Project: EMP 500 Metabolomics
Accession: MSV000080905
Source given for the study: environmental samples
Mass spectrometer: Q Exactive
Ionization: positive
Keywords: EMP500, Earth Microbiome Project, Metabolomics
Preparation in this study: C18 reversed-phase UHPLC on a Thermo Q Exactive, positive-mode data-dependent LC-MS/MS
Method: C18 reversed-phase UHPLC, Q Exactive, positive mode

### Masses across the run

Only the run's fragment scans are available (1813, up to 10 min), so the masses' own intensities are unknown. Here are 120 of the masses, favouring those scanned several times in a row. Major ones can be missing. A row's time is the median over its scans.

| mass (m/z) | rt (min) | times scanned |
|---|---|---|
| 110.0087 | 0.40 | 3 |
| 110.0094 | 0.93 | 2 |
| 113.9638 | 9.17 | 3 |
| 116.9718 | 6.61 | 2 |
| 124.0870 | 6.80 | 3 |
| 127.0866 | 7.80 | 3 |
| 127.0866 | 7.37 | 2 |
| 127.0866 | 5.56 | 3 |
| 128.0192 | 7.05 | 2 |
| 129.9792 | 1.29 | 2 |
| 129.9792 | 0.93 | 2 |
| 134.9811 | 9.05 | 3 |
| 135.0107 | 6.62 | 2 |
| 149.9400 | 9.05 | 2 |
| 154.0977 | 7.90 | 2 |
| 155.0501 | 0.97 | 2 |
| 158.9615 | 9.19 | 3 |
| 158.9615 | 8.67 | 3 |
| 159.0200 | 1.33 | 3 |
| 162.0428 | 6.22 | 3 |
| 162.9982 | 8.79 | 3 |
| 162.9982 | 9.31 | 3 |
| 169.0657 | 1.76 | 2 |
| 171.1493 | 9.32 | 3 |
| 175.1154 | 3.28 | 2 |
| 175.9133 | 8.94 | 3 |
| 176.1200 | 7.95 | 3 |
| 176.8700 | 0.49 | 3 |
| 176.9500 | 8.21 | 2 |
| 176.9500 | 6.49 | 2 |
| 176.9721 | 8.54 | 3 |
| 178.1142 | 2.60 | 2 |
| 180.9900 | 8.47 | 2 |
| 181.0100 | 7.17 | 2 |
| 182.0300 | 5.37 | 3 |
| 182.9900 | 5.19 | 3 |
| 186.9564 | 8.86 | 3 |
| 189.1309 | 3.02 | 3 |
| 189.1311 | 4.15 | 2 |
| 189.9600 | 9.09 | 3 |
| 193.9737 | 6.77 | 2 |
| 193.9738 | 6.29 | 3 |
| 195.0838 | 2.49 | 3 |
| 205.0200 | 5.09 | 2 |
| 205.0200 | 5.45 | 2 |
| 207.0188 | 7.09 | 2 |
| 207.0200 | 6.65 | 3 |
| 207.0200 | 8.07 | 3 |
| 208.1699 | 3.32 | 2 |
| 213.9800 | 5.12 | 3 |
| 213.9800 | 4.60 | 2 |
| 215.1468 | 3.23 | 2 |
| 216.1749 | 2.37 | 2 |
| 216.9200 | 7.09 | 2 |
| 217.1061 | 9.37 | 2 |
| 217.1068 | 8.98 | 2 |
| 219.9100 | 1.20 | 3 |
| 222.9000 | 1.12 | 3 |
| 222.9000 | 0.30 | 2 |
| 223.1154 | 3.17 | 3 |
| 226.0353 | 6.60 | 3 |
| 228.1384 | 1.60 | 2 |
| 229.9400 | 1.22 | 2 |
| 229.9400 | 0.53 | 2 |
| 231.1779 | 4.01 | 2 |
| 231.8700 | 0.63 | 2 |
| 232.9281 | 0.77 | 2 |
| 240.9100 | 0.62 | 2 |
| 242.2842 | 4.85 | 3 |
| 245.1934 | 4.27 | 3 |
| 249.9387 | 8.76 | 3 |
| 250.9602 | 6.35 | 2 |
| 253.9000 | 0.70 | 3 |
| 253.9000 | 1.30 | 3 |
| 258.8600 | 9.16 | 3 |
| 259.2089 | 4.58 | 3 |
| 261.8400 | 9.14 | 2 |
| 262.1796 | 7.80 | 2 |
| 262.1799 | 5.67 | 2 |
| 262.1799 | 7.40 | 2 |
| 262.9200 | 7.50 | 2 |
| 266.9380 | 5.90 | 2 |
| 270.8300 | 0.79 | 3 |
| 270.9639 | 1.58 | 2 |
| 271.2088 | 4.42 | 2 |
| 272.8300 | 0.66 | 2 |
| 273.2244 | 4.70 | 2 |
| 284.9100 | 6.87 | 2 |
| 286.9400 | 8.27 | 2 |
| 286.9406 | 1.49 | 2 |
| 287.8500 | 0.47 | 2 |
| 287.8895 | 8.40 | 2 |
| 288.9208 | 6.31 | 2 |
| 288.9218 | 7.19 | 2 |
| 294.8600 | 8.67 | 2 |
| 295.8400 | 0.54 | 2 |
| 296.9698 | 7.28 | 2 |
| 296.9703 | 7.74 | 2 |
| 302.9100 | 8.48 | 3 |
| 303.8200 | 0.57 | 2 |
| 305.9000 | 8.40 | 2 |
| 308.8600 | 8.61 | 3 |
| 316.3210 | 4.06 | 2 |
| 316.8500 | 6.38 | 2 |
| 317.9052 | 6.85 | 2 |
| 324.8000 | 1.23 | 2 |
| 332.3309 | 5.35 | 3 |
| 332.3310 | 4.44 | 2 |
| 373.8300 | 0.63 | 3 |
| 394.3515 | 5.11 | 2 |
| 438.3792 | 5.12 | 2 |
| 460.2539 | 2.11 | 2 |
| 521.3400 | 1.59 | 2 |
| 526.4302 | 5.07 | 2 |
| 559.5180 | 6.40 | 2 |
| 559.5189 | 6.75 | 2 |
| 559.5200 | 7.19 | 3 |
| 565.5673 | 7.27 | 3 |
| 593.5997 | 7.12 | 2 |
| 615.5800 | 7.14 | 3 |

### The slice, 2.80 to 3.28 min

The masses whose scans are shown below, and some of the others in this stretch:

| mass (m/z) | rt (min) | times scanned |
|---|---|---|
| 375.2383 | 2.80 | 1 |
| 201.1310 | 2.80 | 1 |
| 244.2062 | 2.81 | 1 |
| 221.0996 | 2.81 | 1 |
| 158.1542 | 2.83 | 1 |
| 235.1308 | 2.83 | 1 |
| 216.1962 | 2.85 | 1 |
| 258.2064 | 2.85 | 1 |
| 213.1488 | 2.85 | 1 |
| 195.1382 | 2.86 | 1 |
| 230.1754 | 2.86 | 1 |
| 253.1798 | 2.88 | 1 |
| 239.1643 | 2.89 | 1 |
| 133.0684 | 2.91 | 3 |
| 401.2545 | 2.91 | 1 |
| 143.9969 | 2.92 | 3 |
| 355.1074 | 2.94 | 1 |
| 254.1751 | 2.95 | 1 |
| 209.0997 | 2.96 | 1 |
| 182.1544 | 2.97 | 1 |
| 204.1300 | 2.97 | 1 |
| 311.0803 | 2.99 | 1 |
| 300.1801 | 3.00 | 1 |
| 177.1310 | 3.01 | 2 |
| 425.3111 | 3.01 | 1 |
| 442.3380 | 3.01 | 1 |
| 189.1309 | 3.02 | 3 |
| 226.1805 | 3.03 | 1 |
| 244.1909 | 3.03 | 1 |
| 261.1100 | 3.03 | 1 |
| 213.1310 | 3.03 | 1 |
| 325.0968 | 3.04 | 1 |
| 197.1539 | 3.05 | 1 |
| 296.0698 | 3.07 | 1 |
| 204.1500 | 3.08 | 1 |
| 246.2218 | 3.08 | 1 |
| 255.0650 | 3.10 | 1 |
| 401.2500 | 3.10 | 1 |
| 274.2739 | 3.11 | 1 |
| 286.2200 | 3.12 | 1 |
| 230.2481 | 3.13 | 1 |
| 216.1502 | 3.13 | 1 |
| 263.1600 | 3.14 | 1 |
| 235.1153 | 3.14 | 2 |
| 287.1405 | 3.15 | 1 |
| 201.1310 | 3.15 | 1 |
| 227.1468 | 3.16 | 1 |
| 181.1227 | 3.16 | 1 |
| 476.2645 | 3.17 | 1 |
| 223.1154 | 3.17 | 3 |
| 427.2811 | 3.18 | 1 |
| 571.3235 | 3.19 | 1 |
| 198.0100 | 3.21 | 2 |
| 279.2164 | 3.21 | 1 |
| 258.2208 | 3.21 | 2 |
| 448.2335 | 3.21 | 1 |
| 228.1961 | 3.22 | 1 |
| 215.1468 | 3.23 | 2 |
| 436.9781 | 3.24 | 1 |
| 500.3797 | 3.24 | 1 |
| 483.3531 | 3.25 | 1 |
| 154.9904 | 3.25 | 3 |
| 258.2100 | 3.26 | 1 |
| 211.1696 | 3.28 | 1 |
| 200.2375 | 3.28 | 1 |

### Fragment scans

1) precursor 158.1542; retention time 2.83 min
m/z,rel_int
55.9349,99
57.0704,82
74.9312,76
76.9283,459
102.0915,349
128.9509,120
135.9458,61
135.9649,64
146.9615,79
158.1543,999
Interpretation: Tentative composition C9H20NO+.

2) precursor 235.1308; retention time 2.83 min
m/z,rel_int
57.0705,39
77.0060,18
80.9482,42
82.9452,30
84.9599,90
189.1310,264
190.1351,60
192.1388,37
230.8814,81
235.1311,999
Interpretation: Composition C12H20NaO3+; not identified further. Another ion of the same compound would help confirm this.

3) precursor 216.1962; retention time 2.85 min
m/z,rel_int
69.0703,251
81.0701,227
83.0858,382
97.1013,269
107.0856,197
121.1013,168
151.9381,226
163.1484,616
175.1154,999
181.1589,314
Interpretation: Likely formula C12H25NO2 ([M+H]+, ion C12H26NO2+). Confidence 0.84.
Candidates for C12H25NO2 [M+H]+, with the chance of each: 12-hydroxydodecanamide, NC(=O)CCCCCCCCCCCO (16%); 12-Aminododecanoic acid, NCCCCCCCCCCCC(=O)O (4%); not listed (80%)
Annotated peaks: 181.1589: C12H21O+ (H2O + NH3 lost); 163.1484: C12H19+ (2 H2O + NH3 lost); 121.1013: C9H13+; 107.0856: C8H11+; 97.1013: C7H13+; 83.0858: C6H11+; 81.0701: C6H9+; 69.0703: C5H9+

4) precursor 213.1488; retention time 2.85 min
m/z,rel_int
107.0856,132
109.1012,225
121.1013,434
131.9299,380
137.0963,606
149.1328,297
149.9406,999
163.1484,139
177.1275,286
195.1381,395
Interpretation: Likely formula C12H20O3 ([M+H]+, ion C12H21O3+). Confidence 0.86.
Annotated peaks: 195.1381: C12H19O2+ (H2O lost); 177.1275: C12H17O+ (2 H2O lost); 149.1328: C11H17+ (CH2O2 + H2O lost); 137.0963: C9H13O+ (C3H8O2 lost); 121.1013: C9H13+ (C3H8O3 lost); 109.1012: C8H13+; 107.0856: C8H11+

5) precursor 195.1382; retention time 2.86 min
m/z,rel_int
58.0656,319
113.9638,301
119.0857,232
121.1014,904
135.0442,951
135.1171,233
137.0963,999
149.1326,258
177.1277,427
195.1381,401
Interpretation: Comes out with scan 4, and the two masses fit one molecule, C12H20O3, as [M+H]+ there and [M+H-H2O]+ here. That would make the ion C12H19O2+.
Candidates for C12H18O2 [M+H]+, with the chance of each: Cnidilide, CCCCC1OC(=O)C2C=CCCC12 (24%); methyl (1E,9E)-cyclodeca-1,9-diene-1-carboxylate, COC(=O)C1=CCCCCCCC=C1 (3%); not listed (73%)
Annotated peaks: 195.1381: C12H19O2+ precursor; 177.1277: C12H17O+ (H2O lost); 149.1326: C11H17+ (CH2O2 lost); 137.0963: C9H13O+ (C3H6O lost); 135.1171: C10H15+ (C2H4O2 lost); 121.1014: C9H13+ (C3H6O2 lost); 119.0857: C9H11+ (C3H8O2 lost)

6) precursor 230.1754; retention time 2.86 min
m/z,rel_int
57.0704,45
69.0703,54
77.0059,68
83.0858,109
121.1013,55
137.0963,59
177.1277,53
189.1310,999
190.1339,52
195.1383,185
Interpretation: Comes out with scan 4, and together they fit one molecule, C12H20O3, as [M+H]+ there and [M+NH4]+ here. So this ion is probably C12H24NO3+.

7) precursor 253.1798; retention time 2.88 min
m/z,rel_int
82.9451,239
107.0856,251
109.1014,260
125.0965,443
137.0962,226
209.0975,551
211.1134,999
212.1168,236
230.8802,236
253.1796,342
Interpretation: Likely formula C15H24O3 ([M+H]+, ion C15H25O3+). Confidence 0.91.
Annotated peaks: 253.1796: C15H25O3+ precursor; 137.0962: C9H13O+; 125.0965: C8H13O+; 109.1014: C8H13+; 107.0856: C8H11+

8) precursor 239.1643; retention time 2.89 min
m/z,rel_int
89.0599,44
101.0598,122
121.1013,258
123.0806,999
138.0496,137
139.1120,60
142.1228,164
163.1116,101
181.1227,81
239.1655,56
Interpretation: Likely formula C14H22O3 ([M+H]+, ion C14H23O3+). Confidence 0.84.
Annotated peaks: 239.1655: C14H23O3+ precursor; 181.1227: C11H17O2+ (C3H6O lost); 163.1116: C11H15O+ (C3H8O2 lost); 139.1120: C9H15O+; 123.0806: C8H11O+; 121.1013: C9H13+; 101.0598: C5H9O2+

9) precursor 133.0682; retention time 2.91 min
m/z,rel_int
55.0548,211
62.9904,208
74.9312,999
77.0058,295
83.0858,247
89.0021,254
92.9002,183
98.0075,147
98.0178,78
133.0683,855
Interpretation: Tentative composition C6H13OS+.

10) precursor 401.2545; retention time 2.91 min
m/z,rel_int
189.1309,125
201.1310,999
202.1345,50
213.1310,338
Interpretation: Possibly a dimer of the ion at 201.1310. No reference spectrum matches. Tentative formulas, best first: C22H41O2S2+, score 0.26.

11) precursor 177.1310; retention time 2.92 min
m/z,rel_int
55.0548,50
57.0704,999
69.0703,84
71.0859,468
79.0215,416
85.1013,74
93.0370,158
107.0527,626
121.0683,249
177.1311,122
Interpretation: Likely formula C9H20OS ([M+H]+, ion C9H21OS+). Confidence 0.98.
Candidates for C9H20OS [M+H]+, with the chance of each: 1-hydroxysulfanylnonane, CCCCCCCCCSO (23%); not listed (77%)
Annotated peaks: 177.1311: C9H21OS+ precursor; 121.0683: C5H13OS+ (C4H8 lost); 107.0527: C4H11OS+ (C5H10 lost); 93.0370: C3H9OS+ (C6H12 lost); 85.1013: C6H13+ (C3H8OS lost); 79.0215: C2H7OS+ (C7H14 lost); 71.0859: C5H11+; 69.0703: C5H9+; 57.0704: C4H9+; 55.0548: C4H7+

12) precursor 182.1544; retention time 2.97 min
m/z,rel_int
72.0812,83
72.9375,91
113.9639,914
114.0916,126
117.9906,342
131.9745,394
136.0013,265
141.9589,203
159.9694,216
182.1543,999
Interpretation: Tentative composition C11H20NO+. Another ion of the same compound would help confirm this. Much of the strong signal is not assigned to this ion.

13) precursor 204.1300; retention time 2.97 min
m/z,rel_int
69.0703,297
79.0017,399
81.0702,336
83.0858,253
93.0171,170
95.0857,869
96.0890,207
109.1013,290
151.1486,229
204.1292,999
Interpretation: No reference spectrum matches. No formula scored well.

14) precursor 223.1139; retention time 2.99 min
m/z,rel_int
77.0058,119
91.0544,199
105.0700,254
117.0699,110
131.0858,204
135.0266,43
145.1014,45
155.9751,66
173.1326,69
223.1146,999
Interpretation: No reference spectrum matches. No formula scored well.

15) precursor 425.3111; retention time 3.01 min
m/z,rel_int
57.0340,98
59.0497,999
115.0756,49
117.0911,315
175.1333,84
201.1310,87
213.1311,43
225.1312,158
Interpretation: [M+H]+ of PPG (7) (C21H44O8); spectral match. CC(O)COC(C)COC(C)COC(C)COC(C)COC(C)COC(C)CO. Belongs to Organic oxygen compounds > Organooxygen compounds.
Annotated peaks: 175.1333: C9H19O3+; 117.0911: C6H13O2+; 115.0756: C6H11O2+; 59.0497: C3H7O+; 57.0340: C3H5O+

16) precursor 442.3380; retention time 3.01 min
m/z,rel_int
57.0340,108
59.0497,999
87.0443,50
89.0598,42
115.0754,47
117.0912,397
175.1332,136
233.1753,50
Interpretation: Appears at about the same time as scan 15, and together they fit one molecule, C21H44O8, as [M+H]+ there and [M+NH4]+ here. Likely PPG (7), CC(O)COC(C)COC(C)COC(C)COC(C)COC(C)COC(C)CO (C21H44O8, [M+NH4]+). Confidence 0.86. Likely class: Organooxygen compounds.
Candidates for C21H44O8 [M+NH4]+, with the chance of each: PPG (7), CC(O)COC(C)COC(C)COC(C)COC(C)COC(C)COC(C)CO (86%); CC(O)COCC(C)OCC(C)OCC(C)OCC(C)OCC(C)OCC(C)O (3%); not listed (11%)
Annotated peaks: 233.1753: C12H25O4+; 175.1332: C9H19O3+; 117.0912: C6H13O2+; 115.0754: C6H11O2+; 89.0598: C4H9O2+; 87.0443: C4H7O2+; 59.0497: C3H7O+; 57.0340: C3H5O+

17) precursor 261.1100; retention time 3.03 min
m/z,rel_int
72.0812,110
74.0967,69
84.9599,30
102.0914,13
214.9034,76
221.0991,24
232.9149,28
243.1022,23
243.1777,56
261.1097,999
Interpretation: Tentative composition C13H18NaO4+. A better scan would help confirm this.

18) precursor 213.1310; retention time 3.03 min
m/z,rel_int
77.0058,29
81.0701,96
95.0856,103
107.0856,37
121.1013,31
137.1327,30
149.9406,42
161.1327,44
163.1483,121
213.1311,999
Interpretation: Likely formula C12H20OS ([M+H]+, ion C12H21OS+). A better scan would help confirm this. Confidence 0.71.
Annotated peaks: 213.1311: C12H21OS+ precursor; 163.1483: C12H19+ (H2OS lost); 161.1327: C12H17+; 137.1327: C10H17+ (C2H4OS lost); 121.1013: C9H13+ (C3H8OS lost); 107.0856: C8H11+; 95.0856: C7H11+; 81.0701: C6H9+; 77.0058: C2H5OS+

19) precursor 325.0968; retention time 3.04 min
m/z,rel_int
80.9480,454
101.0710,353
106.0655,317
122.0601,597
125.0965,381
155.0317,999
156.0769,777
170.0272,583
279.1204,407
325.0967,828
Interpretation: Tentative composition C13H17N4O4S+. Confidence 0.55.
Annotated peaks: 325.0967: C13H17N4O4S+ precursor; 279.1204: C13H17N3O4+•; 170.0272: C7H8NO2S+; 156.0769: C6H10N3O2+; 155.0317: C5H5N3O3+•; 125.0965: C8H13O+; 122.0601: C7H8NO+; 106.0655: C7H8N+; 101.0710: C4H9N2O+

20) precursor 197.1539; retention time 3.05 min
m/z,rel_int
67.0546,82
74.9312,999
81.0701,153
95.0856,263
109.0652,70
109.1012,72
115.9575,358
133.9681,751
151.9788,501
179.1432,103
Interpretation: Composition C12H21O2+; not identified further. Much of the strong signal is not assigned to this ion.

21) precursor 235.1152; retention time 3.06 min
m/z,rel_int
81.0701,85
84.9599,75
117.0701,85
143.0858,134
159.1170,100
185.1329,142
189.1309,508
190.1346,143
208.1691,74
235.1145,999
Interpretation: Composition C14H19OS+; not identified further. A better scan would help confirm this.

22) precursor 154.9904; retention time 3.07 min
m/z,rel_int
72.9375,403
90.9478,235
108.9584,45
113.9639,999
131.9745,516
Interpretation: Reads as inorganic or metal-containing ion. Confidence 0.80.

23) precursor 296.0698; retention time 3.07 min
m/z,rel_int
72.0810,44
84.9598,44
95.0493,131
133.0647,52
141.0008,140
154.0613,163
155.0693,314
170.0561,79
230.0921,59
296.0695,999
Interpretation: Likely formula C12H13N3O4S ([M+H]+, ion C12H14N3O4S+). Confidence 0.98. Likely class: Benzene and substituted derivatives.
Candidates for C12H13N3O4S [M+H]+, with the chance of each: N-(4,6-dimethoxypyrimidin-2-yl)benzenesulfonamide, COc1cc(OC)nc(NS(=O)(=O)c2ccccc2)n1 (18%); N-(2,6-dimethoxypyrimidin-4-yl)benzenesulfonamide, COc1cc(NS(=O)(=O)c2ccccc2)nc(OC)n1 (15%); not listed (67%)
Annotated peaks: 296.0695: C12H14N3O4S+ precursor; 230.0921: C12H12N3O2+ (H2O2S lost); 170.0561: C6H8N3O3+; 155.0693: C6H9N3O2+•; 154.0613: C6H8N3O2+; 141.0008: C6H5O2S+; 133.0647: C9H9O+; 95.0493: C6H7O+; 72.0810: C4H10N+

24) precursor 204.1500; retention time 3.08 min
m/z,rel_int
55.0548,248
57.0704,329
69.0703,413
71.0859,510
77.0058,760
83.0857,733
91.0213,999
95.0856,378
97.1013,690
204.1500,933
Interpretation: Likely formula C11H22OS ([M+H]+, ion C11H23OS+). The selected precursor is its M+1 isotope peak. Confidence 0.70.

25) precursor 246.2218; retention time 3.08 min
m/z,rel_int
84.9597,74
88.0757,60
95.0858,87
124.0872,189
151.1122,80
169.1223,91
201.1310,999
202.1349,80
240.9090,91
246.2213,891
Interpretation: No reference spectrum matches. No formula scored well.

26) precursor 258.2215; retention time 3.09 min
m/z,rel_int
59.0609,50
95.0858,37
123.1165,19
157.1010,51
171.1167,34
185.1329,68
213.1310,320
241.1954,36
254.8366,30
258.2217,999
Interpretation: Tentative composition C18H28N+. Possibly formed in the source.

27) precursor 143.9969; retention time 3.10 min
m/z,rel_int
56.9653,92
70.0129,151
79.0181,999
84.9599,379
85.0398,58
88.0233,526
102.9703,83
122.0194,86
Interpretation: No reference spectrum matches. No formula scored well.

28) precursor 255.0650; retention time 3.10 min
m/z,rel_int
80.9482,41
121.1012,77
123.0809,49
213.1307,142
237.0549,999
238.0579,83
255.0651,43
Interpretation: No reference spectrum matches. Tentative formulas, best first: C15H11O4+, score 0.92; C10H16NaO4S+, score 0.08. Top candidate: [M+H]+ of C15H10O4. Neutral losses: H2O to 237.0549.

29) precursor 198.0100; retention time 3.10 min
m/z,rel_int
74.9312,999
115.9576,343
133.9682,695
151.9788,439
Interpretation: Reads as inorganic or metal-containing ion. Confidence 0.80.

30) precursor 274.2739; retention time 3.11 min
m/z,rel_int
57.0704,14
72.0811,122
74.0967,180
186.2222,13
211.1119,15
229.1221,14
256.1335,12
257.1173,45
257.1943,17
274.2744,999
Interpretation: Composition C16H36NO2+; not identified further. Confidence 0.99.
Candidates for C16H32O2 [M+NH4]+, with the chance of each: Dodecyl isobutyrate, CCCCCCCCCCCCOC(=O)C(C)C (10%); Tetradecyl acetate, CCCCCCCCCCCCCCOC(C)=O (5%); not listed (85%)
Annotated peaks: 274.2744: C16H36NO2+ precursor; 186.2222: C12H28N+ (C4H8O2 lost); 74.0967: C4H12N+; 72.0811: C4H10N+; 57.0704: C4H9+

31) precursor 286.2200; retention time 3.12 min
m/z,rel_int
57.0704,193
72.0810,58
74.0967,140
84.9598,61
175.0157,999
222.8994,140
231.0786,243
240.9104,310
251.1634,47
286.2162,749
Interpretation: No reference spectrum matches. No formula scored well.

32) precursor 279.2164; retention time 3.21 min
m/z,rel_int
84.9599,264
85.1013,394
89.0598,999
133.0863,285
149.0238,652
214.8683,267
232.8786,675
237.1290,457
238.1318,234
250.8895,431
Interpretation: Tentative composition C14H31O5+.

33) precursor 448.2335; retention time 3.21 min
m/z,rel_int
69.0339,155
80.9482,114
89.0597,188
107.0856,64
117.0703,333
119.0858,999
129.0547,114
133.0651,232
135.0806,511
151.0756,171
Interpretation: Tentative composition C24H34NO7+. Confidence 0.68.
Annotated peaks: 151.0756: C9H11O2+; 135.0806: C9H11O+; 133.0651: C9H9O+; 129.0547: C6H9O3+; 119.0858: C9H11+; 117.0703: C9H9+; 107.0856: C8H11+; 69.0339: C4H5O+

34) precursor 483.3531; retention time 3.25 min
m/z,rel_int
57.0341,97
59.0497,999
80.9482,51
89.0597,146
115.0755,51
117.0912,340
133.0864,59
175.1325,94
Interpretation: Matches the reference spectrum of PPG (8). Formula C24H50O9, ion [M+H]+, structure C(O)C(C)OCC(C)OCC(C)OCC(C)OCC(C)OCC(C)OCC(C)OCC(C)O. (Organic oxygen compounds / Organooxygen compounds).
Annotated peaks: 175.1325: C9H19O3+; 117.0912: C6H13O2+; 115.0755: C6H11O2+; 59.0497: C3H7O+; 57.0341: C3H5O+

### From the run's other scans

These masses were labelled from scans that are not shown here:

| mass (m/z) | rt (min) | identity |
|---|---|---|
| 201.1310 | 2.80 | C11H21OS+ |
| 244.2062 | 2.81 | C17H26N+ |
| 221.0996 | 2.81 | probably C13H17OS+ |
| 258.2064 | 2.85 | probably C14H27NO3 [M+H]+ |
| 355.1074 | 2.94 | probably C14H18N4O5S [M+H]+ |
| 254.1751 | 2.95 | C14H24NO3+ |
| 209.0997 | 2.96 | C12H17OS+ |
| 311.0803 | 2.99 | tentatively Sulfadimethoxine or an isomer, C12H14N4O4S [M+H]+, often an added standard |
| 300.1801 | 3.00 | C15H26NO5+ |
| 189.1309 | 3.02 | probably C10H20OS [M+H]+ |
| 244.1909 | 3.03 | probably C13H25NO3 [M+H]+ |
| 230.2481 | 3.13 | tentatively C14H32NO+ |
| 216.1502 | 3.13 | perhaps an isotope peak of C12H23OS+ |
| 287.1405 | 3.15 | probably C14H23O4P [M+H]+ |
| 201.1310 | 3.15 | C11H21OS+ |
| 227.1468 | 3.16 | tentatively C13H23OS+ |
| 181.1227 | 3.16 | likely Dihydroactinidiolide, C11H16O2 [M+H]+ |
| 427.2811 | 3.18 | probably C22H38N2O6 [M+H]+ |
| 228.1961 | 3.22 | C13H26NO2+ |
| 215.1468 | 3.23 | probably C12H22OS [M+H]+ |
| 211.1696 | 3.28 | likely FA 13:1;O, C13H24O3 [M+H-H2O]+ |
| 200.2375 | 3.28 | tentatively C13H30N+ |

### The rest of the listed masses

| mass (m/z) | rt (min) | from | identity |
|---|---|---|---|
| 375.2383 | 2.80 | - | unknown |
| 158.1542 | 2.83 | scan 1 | tentatively C9H20NO+ |
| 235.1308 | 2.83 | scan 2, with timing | probably [M+Na]+ of the molecule that gives 213.1488 (C12H20O3) |
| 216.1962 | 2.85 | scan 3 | probably C12H25NO2 [M+H]+ |
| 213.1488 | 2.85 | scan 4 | probably C12H20O3 [M+H]+ |
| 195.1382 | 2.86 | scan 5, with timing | probably [M+H-H2O]+ of the molecule that gives 213.1488 (C12H20O3) |
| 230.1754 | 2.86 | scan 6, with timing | probably [M+NH4]+ of the molecule that gives 213.1488 (C12H20O3) |
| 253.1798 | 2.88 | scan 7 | probably C15H24O3 [M+H]+ |
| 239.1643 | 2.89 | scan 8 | probably C14H22O3 [M+H]+ |
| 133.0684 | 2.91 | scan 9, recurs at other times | tentatively C6H13OS+ (perhaps background, or a peak's tail) |
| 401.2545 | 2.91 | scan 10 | unknown |
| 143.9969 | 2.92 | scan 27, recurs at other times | unknown (perhaps background, or a peak's tail) |
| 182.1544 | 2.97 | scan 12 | tentatively C11H20NO+ (the spectrum may be mixed) |
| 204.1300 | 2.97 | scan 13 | unknown |
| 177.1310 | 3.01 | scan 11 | probably C9H20OS [M+H]+ |
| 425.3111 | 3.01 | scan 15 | putatively PPG (7), C21H44O8 [M+H]+, usually a lab contaminant |
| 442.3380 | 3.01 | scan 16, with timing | probably [M+NH4]+ of the molecule that gives 425.3111 (putatively PPG (7)), usually a lab contaminant |
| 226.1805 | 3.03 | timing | probably [M+H-H2O]+ of the molecule that gives 244.1909 (C13H25NO3) |
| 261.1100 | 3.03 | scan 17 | tentatively C13H18NaO4+ |
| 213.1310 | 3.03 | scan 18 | probably C12H20OS [M+H]+ |
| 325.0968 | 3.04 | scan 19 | tentatively C13H17N4O4S+ |
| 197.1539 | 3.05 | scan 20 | probably C12H21O2+ (the spectrum may be mixed) |
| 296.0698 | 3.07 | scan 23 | probably C12H13N3O4S [M+H]+ |
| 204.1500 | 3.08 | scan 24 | perhaps an isotope peak of C11H23OS+ |
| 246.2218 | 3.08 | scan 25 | unknown |
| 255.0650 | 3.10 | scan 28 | unknown |
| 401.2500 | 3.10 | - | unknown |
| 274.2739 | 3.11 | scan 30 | C16H36NO2+ |
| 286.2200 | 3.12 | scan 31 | unknown |
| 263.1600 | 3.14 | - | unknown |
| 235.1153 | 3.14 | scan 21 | probably C14H19OS+ |
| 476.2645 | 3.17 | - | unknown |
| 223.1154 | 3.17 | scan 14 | unknown |
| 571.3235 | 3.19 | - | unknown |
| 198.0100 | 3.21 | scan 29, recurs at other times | probably an inorganic or metal-containing ion (perhaps background, or a peak's tail) |
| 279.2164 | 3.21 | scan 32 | tentatively C14H31O5+ |
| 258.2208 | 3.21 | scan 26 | tentatively C18H28N+ |
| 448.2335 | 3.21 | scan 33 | tentatively C24H34NO7+ |
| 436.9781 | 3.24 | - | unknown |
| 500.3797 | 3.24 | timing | probably [M+NH4]+ of the molecule that gives 483.3531 (putatively PPG (8)), usually a lab contaminant |
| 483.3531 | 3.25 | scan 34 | putatively PPG (8), C24H50O9 [M+H]+, usually a lab contaminant |
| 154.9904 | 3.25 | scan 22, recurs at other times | probably an inorganic or metal-containing ion (perhaps background, or a peak's tail) |
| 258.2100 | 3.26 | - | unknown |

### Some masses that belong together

- At 2.85 min, 4 masses probably come from one molecule, C12H20O3: 213.1488 [M+H]+, 235.1308 [M+Na]+, 230.1754 [M+NH4]+ and 195.1382 [M+H-H2O]+.
- At 3.01 min, 2 masses probably come from one molecule, putatively PPG (7) (C21H44O8), usually a lab contaminant: 425.3111 [M+H]+ and 442.3380 [M+NH4]+.
- At 3.03 min, 2 masses probably come from one molecule, C13H25NO3: 244.1909 [M+H]+ and 226.1805 [M+H-H2O]+.
- At 3.25 min, 2 masses probably come from one molecule, putatively PPG (8) (C24H50O9), usually a lab contaminant: 483.3531 [M+H]+ and 500.3797 [M+NH4]+.